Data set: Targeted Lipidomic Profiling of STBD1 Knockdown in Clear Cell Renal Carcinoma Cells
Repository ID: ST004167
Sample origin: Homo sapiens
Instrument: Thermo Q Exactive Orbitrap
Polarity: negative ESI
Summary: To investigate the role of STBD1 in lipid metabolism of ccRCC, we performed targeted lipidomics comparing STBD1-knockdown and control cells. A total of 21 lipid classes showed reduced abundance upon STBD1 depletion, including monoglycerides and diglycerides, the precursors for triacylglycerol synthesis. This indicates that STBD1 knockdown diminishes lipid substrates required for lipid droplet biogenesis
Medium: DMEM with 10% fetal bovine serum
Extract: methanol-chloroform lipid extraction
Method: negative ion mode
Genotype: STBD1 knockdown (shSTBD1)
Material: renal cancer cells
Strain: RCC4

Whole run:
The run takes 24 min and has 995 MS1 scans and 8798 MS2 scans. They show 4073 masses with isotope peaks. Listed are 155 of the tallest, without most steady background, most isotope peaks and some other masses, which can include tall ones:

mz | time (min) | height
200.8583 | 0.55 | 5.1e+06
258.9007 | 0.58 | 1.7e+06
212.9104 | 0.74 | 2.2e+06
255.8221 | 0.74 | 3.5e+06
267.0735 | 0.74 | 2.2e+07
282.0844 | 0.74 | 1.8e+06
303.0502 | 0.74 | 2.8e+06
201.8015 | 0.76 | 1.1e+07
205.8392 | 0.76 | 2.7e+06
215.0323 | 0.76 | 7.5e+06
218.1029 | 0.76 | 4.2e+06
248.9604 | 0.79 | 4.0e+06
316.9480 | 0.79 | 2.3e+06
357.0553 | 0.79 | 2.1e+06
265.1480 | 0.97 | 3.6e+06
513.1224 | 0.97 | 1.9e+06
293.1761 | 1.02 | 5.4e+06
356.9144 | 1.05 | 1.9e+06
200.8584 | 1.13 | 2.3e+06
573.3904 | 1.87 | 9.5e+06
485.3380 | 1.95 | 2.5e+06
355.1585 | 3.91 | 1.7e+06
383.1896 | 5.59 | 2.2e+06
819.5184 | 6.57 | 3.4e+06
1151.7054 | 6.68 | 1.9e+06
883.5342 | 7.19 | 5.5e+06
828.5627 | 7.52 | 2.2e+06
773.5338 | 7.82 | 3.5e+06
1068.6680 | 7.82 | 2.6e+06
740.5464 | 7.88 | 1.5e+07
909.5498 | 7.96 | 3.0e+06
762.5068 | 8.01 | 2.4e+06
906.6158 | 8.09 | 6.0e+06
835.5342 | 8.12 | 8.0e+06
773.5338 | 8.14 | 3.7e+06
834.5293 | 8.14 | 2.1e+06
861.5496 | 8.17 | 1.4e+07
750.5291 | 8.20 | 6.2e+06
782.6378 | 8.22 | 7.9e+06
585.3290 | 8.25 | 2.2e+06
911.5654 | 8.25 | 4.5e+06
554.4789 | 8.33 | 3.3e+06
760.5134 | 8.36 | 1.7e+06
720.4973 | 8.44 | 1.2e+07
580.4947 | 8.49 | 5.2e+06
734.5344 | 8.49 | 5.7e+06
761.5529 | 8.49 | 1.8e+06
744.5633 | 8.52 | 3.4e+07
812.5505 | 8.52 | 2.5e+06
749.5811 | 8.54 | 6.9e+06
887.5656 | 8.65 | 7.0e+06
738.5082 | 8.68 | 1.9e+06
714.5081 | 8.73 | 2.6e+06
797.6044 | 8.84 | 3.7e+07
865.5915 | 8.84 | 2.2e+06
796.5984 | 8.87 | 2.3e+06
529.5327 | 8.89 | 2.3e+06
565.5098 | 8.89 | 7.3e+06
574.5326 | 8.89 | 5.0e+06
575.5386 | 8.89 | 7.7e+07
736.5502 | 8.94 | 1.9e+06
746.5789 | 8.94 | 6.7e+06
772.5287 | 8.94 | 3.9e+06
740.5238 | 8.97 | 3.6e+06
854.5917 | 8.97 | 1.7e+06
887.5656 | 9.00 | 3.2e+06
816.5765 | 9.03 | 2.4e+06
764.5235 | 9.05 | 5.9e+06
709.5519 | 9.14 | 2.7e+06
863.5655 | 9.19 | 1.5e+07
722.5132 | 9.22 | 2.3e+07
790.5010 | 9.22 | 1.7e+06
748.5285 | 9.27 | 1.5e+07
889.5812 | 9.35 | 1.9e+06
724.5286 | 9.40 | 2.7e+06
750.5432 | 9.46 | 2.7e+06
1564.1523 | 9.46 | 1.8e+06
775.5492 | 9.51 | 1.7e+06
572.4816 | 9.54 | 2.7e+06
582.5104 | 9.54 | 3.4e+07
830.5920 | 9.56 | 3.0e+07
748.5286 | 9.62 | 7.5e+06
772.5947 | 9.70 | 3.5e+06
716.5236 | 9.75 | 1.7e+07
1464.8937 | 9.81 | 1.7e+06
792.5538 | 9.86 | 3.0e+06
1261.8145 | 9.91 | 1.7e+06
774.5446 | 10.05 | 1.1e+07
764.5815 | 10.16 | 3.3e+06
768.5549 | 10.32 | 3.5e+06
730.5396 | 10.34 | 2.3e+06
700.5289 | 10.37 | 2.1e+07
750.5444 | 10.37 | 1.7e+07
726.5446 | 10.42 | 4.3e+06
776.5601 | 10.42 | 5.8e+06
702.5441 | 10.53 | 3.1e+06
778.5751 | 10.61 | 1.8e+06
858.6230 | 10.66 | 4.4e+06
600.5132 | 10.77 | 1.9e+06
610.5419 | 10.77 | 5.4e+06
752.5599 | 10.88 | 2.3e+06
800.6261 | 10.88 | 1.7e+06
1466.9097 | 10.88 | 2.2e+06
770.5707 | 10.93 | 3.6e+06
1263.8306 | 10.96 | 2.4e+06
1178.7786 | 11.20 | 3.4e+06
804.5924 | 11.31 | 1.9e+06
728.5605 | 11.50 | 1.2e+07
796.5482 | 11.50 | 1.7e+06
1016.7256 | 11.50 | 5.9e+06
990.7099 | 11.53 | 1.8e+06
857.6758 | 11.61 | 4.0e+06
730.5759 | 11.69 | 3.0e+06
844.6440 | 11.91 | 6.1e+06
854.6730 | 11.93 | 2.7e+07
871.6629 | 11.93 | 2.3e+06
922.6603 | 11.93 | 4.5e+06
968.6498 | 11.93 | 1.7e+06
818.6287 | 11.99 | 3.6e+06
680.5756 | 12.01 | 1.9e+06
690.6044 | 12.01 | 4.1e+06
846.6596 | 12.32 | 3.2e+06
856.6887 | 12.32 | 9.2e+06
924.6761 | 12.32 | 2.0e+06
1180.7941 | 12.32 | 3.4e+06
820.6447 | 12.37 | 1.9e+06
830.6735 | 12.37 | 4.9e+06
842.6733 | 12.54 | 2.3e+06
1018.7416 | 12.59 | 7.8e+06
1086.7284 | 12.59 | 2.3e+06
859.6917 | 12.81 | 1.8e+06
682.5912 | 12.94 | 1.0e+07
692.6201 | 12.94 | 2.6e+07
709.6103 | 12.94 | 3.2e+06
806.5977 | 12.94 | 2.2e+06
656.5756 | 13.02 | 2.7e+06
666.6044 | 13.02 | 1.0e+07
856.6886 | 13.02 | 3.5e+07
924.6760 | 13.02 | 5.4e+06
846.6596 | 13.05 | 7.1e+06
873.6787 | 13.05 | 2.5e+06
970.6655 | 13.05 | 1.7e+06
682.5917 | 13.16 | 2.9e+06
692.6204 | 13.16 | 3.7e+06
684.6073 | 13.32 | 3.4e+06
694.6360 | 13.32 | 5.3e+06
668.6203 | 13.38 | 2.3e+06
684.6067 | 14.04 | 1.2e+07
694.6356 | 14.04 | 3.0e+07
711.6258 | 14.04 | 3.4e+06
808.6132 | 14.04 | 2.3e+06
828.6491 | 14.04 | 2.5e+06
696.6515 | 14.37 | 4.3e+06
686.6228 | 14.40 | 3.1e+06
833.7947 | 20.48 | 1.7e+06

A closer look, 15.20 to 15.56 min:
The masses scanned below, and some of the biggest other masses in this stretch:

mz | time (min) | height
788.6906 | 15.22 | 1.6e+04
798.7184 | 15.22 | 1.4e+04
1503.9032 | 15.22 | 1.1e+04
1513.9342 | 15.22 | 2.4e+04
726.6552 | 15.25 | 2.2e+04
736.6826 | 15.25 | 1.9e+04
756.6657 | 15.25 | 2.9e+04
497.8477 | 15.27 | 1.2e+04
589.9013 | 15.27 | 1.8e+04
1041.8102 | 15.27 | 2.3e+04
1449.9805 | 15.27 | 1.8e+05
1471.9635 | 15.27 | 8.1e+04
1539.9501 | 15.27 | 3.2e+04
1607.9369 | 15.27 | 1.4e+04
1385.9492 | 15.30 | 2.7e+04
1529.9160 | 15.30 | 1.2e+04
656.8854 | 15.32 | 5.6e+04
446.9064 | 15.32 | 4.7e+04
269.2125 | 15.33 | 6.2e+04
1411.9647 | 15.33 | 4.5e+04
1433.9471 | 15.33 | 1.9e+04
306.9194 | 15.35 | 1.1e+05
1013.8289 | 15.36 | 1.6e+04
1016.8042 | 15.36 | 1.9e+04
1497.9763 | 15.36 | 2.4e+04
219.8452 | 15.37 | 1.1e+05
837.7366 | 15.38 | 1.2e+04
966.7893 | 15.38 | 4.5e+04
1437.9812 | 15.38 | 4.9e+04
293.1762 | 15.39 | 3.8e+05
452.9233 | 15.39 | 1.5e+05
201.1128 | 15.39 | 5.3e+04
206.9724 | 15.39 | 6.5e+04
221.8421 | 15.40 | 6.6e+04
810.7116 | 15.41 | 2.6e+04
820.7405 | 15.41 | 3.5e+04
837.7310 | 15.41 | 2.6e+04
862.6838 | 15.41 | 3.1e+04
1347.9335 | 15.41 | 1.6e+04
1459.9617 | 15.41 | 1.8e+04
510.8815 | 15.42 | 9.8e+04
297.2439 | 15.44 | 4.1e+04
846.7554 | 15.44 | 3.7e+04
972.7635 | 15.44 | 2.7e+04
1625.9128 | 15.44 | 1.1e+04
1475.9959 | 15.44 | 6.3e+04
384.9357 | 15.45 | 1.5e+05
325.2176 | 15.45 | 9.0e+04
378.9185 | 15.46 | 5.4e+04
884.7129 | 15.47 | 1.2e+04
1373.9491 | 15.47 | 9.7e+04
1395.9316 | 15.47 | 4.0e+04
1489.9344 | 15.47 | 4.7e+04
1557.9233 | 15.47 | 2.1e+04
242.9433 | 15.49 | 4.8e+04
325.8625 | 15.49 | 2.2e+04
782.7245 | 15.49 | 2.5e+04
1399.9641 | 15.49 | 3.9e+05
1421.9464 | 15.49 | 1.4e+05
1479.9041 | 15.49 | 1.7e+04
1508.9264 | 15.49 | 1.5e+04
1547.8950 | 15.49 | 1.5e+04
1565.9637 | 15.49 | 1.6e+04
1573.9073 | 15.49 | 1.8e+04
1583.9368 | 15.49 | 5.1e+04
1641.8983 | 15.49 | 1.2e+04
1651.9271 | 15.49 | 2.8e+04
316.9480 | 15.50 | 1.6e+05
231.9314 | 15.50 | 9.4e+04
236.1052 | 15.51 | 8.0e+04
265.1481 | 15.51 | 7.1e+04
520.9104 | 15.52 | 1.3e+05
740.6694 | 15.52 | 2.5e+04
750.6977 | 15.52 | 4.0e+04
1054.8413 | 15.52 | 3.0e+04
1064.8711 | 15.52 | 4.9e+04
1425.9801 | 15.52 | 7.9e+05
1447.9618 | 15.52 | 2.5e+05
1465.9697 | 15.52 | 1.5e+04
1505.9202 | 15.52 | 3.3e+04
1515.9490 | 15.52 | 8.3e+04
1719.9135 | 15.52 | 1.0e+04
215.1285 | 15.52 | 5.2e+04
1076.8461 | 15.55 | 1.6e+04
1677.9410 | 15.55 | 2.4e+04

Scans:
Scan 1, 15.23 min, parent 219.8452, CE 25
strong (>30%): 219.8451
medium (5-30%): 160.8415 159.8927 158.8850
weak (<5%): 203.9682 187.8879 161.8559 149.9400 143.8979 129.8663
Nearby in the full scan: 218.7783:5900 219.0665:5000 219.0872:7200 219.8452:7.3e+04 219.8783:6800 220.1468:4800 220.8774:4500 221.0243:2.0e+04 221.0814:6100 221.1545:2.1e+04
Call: Reads as inorganic or metal-containing ion. Estimated probability 0.80.

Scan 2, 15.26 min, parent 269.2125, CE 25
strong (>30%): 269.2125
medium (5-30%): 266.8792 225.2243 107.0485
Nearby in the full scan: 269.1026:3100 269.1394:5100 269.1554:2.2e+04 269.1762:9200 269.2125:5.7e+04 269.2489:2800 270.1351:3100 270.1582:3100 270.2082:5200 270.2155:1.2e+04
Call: Ion formula probably C16H29O3-. A better scan would help confirm this.

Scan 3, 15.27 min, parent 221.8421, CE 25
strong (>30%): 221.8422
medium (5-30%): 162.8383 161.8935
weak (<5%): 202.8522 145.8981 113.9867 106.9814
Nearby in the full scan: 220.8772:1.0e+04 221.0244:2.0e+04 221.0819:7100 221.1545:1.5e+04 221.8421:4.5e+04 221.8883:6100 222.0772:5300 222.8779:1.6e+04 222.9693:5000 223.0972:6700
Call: Reads as inorganic or metal-containing ion. Estimated probability 0.80.

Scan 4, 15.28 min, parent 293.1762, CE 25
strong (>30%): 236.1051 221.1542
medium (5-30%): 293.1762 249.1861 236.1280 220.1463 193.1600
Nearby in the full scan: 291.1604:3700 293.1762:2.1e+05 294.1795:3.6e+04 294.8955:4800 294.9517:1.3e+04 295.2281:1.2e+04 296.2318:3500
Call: The ion is C17H25O4-. Estimated probability 1.00.
Peak formulas, by exact mass:
  293.1762: C17H25O4- precursor
  249.1861: C16H25O2-
  236.1051: C13H16O4-•
  221.1542: C14H21O2-
  220.1463: C14H20O2-•
  193.1600: C13H21O-

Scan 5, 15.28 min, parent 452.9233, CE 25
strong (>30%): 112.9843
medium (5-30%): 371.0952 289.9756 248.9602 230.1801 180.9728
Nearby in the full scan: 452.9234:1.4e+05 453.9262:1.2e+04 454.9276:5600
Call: Reads as inorganic or metal-containing ion. Estimated probability 0.80.

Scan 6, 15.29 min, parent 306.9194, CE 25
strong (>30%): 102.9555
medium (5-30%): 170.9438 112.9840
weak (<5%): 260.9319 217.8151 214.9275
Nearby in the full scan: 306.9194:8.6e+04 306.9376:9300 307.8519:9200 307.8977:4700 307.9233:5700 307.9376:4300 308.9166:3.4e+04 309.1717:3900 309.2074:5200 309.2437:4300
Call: Reads as inorganic or metal-containing ion. A better scan would help confirm this. Estimated probability 0.78.

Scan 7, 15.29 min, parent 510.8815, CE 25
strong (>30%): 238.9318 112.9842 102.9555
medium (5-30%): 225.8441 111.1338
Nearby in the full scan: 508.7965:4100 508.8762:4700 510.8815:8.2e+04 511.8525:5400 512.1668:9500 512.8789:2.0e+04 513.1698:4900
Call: Reads as inorganic or metal-containing ion. Estimated probability 0.65.

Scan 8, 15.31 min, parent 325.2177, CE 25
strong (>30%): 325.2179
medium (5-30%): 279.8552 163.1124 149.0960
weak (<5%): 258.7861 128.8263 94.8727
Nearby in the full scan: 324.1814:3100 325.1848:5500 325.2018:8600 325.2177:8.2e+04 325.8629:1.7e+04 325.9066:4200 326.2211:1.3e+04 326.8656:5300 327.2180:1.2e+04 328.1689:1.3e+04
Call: Ion C22H29O2-, likely [M-H]- of C22H30O2; structure open.

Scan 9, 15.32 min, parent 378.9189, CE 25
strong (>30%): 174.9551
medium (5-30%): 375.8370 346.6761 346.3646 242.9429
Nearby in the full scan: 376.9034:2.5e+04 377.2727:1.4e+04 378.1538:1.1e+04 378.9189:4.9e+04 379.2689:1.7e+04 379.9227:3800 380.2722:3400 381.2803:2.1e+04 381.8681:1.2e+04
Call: Reads as inorganic or metal-containing ion. Estimated probability 0.65.

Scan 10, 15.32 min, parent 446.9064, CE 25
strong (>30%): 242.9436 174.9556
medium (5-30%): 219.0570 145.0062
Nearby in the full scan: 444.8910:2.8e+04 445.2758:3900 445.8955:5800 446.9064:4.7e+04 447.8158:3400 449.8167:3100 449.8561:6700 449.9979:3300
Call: Reads as inorganic or metal-containing ion. Estimated probability 0.65.

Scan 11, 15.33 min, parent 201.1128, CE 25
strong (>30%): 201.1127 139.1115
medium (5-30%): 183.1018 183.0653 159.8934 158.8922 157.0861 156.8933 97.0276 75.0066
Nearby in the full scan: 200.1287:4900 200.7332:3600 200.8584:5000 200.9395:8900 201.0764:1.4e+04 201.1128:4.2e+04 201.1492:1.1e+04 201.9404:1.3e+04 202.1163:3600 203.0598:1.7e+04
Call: Ion formula probably C10H17O4-. A better scan would help confirm this. The spectrum may be mixed.

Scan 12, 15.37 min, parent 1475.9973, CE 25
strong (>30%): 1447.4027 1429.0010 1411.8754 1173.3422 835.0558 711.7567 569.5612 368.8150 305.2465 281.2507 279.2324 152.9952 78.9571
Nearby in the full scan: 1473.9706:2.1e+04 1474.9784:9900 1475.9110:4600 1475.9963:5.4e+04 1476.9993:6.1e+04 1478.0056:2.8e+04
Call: Tentatively the lipid CL 74:8 (C83H146O17P2, [M-H]-). Some main peaks are unassigned, so the spectrum may be mixed.

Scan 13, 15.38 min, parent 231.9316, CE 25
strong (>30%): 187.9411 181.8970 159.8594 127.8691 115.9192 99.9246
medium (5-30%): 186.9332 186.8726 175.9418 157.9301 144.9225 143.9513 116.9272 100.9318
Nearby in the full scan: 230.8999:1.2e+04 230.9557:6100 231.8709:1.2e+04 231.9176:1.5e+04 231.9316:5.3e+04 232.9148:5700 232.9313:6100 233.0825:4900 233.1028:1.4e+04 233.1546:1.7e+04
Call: Reads as inorganic or metal-containing ion. Estimated probability 0.80.

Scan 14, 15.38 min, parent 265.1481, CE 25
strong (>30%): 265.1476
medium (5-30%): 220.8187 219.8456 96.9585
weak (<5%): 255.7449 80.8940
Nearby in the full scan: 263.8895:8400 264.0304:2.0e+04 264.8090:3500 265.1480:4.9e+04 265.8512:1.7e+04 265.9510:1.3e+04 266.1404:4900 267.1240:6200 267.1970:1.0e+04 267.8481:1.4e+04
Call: Reads as inorganic or metal-containing ion. A better scan would help confirm this. Estimated probability 0.78.

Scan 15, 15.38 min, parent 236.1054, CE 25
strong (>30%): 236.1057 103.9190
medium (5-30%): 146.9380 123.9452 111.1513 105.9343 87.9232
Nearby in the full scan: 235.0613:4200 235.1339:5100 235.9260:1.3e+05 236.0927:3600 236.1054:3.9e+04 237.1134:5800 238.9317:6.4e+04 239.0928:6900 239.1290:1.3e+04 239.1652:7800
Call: Reads as inorganic or metal-containing ion. Estimated probability 0.80. The spectrum may be mixed.

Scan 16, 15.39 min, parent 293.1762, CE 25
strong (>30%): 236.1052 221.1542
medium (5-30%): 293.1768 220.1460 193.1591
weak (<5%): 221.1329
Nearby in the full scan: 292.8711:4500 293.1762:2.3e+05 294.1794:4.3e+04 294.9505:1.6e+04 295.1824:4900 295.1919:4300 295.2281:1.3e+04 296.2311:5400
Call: The ion is C17H25O4-. Estimated probability 1.00.
Peak formulas, by exact mass:
  293.1768: C17H25O4- precursor
  236.1052: C13H16O4-•
  221.1542: C14H21O2-
  221.1329: C17H17-
  220.1460: C14H20O2-•
  193.1591: C13H21O-

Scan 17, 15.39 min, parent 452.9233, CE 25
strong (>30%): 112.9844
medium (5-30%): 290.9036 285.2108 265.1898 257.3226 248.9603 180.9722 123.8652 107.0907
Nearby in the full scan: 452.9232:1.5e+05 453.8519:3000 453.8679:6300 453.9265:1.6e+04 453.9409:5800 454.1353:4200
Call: Reads as inorganic or metal-containing ion. Estimated probability 0.80.

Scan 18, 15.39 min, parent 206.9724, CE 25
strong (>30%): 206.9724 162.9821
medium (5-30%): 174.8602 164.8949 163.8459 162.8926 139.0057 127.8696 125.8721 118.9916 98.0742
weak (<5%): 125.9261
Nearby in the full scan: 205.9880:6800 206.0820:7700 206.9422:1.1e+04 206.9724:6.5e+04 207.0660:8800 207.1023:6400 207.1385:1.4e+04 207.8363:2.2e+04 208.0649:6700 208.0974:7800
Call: Reads as inorganic or metal-containing ion. Estimated probability 0.80.

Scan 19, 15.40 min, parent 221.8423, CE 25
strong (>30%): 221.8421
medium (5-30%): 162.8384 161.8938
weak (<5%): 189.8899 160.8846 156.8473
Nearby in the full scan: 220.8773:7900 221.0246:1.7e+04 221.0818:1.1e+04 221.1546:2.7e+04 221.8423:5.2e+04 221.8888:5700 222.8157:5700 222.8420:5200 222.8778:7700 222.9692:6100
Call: Reads as inorganic or metal-containing ion. Estimated probability 0.80.

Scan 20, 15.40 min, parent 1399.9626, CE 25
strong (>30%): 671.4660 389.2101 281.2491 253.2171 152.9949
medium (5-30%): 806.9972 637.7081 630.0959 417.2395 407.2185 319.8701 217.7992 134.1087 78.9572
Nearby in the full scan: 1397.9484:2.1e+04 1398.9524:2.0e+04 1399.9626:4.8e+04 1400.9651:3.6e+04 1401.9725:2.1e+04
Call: Ion formula probably C77H141O17P2-. A better scan would help confirm this. Estimated probability 0.69.
Peak formulas, by exact mass:
  389.2101: C19H34O6P-
  281.2491: C18H33O2-
  253.2171: C16H29O2-
  152.9949: C3H6O5P-

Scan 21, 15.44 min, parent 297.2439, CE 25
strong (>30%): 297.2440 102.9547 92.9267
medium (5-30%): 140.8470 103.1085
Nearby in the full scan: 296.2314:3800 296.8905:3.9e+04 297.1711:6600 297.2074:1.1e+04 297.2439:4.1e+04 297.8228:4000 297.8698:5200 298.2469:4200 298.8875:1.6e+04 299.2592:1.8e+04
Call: Ion formula probably C18H33O3-. The spectrum may be mixed.

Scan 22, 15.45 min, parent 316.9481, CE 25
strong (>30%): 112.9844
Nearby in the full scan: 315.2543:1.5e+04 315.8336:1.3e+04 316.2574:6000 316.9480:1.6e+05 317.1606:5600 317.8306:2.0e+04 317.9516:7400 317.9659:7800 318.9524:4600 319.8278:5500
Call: Reads as inorganic or metal-containing ion. Estimated probability 0.65.

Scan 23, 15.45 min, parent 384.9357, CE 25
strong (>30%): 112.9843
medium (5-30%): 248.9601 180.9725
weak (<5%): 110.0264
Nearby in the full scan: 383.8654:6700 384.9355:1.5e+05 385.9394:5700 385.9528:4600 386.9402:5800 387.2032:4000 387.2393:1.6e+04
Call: Reads as salt cluster ion (C6O6F9Na2-). Estimated probability 0.96.

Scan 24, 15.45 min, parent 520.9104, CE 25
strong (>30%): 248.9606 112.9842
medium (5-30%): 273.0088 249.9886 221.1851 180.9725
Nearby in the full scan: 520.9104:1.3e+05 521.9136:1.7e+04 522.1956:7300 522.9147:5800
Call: Reads as inorganic or metal-containing ion. Estimated probability 0.80.

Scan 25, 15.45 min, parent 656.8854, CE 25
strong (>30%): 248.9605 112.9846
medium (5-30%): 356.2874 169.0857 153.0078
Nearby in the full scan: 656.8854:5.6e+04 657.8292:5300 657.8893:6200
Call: Reads as inorganic or metal-containing ion. A better scan would help confirm this. Estimated probability 0.78.

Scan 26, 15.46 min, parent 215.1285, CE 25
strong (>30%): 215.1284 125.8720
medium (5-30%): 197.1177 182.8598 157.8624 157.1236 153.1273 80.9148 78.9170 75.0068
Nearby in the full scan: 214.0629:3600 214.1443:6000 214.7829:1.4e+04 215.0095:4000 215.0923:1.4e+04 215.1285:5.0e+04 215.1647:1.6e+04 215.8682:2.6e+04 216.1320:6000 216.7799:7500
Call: Ion formula probably C11H19O4-. This spectrum alone may not be enough to confirm it.

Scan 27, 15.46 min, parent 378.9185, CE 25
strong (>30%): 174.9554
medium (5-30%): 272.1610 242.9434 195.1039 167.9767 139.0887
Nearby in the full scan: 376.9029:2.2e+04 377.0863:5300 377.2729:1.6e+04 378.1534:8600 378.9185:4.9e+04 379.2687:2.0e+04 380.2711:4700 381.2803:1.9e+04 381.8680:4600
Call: Reads as inorganic or metal-containing ion. Estimated probability 0.65.

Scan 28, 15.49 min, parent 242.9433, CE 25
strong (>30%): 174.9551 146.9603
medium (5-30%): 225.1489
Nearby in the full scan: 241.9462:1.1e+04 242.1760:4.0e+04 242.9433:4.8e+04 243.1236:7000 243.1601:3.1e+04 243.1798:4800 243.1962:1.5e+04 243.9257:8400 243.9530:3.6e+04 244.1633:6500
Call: Reads as inorganic or metal-containing ion. A better scan would help confirm this. Estimated probability 0.78. The spectrum may be mixed.

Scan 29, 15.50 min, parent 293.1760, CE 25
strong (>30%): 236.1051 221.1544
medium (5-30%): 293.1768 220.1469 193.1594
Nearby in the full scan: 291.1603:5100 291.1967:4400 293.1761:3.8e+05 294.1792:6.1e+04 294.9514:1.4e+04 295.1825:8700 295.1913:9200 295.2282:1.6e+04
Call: The ion is C17H25O4-. Estimated probability 1.00.
Peak formulas, by exact mass:
  293.1768: C17H25O4- precursor
  236.1051: C13H16O4-•
  221.1544: C14H21O2-
  220.1469: C14H20O2-•
  193.1594: C13H21O-

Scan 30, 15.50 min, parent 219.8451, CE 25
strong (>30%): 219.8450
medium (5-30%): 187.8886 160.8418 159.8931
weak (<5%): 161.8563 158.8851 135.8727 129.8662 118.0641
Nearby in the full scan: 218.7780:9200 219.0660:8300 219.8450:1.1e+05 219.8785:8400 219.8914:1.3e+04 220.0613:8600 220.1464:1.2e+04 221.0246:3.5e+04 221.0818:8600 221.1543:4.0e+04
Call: Reads as inorganic or metal-containing ion. Estimated probability 0.80.

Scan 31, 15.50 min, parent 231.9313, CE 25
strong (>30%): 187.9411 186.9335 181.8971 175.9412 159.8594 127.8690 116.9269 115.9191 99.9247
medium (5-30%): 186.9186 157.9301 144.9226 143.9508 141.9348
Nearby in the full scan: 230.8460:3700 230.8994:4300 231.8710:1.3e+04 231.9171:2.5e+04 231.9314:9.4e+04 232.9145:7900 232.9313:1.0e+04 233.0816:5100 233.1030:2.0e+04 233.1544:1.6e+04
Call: Reads as inorganic or metal-containing ion. Estimated probability 0.80.

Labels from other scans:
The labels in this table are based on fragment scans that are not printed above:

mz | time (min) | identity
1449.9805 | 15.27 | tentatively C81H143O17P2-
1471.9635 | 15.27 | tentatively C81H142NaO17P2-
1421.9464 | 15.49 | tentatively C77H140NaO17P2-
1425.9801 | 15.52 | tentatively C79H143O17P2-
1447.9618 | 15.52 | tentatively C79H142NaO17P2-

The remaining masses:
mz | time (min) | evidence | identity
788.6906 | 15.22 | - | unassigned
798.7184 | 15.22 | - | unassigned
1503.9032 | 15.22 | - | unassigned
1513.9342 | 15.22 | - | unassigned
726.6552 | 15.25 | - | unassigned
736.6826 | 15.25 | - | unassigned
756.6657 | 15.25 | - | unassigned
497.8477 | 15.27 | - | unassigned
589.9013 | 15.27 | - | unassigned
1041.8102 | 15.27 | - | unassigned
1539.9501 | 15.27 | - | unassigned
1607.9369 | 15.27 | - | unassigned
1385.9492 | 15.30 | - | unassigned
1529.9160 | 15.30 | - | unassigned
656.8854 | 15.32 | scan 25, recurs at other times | probably an inorganic or metal-containing ion (perhaps background, or a peak's tail)
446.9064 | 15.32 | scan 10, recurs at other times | probably an inorganic or metal-containing ion (perhaps background, or a peak's tail)
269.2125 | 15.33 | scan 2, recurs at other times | tentatively C16H29O3- (perhaps background, or a peak's tail)
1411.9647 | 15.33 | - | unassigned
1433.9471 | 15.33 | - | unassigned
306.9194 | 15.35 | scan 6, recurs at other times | probably an inorganic or metal-containing ion (perhaps background, or a peak's tail)
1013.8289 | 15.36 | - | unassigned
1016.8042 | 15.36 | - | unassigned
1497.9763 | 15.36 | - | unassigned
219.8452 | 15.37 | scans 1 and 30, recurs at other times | probably an inorganic or metal-containing ion (perhaps background, or a peak's tail)
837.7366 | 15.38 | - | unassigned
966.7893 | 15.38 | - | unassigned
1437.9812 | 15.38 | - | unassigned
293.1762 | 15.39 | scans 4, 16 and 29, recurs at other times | C17H25O4- (perhaps background, or a peak's tail)
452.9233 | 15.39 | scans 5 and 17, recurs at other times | probably an inorganic or metal-containing ion (perhaps background, or a peak's tail)
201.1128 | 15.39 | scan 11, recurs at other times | tentatively C10H17O4- (the spectrum may be mixed) (perhaps background, or a peak's tail)
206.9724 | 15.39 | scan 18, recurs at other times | probably an inorganic or metal-containing ion (perhaps background, or a peak's tail)
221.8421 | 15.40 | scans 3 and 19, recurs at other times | probably an inorganic or metal-containing ion (perhaps background, or a peak's tail)
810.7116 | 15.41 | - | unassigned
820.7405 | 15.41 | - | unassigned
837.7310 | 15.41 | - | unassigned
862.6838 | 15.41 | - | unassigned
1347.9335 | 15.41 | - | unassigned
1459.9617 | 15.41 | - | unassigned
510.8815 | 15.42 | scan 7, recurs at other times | probably an inorganic or metal-containing ion (perhaps background, or a peak's tail)
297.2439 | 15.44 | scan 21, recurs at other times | tentatively C18H33O3- (the spectrum may be mixed) (perhaps background, or a peak's tail)
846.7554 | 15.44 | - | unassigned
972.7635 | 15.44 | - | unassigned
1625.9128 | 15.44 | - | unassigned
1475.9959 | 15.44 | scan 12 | tentatively CL 74:8, C83H146O17P2 [M-H]- (the spectrum may be mixed)
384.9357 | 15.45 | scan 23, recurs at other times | probably a salt cluster ion (perhaps background, or a peak's tail)
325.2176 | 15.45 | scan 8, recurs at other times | probably C22H30O2 [M-H]- (perhaps background, or a peak's tail)
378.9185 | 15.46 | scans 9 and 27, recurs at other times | probably an inorganic or metal-containing ion (perhaps background, or a peak's tail)
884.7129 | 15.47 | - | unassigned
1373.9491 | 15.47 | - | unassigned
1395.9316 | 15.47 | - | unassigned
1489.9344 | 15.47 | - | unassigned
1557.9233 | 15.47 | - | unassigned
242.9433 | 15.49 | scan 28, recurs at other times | probably an inorganic or metal-containing ion (perhaps background, or a peak's tail)
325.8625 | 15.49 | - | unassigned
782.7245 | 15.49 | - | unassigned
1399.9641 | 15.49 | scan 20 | tentatively C77H141O17P2-
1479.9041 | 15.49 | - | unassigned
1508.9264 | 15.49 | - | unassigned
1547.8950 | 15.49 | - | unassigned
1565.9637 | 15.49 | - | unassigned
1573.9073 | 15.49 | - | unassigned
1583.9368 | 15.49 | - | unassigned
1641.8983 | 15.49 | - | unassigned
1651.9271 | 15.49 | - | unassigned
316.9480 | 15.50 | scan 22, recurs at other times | probably an inorganic or metal-containing ion (perhaps background, or a peak's tail)
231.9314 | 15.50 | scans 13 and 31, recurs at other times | probably an inorganic or metal-containing ion (perhaps background, or a peak's tail)
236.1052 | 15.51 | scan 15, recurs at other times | probably an inorganic or metal-containing ion (perhaps background, or a peak's tail)
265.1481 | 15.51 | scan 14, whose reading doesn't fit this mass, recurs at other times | unassigned (perhaps background, or a peak's tail)
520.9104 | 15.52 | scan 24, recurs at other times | probably an inorganic or metal-containing ion (perhaps background, or a peak's tail)
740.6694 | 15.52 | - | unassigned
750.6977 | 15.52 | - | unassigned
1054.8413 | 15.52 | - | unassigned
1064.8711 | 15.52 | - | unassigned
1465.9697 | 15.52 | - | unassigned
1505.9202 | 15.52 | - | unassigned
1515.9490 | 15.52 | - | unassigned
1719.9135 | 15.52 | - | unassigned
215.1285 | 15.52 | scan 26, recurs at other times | tentatively C11H19O4- (perhaps background, or a peak's tail)
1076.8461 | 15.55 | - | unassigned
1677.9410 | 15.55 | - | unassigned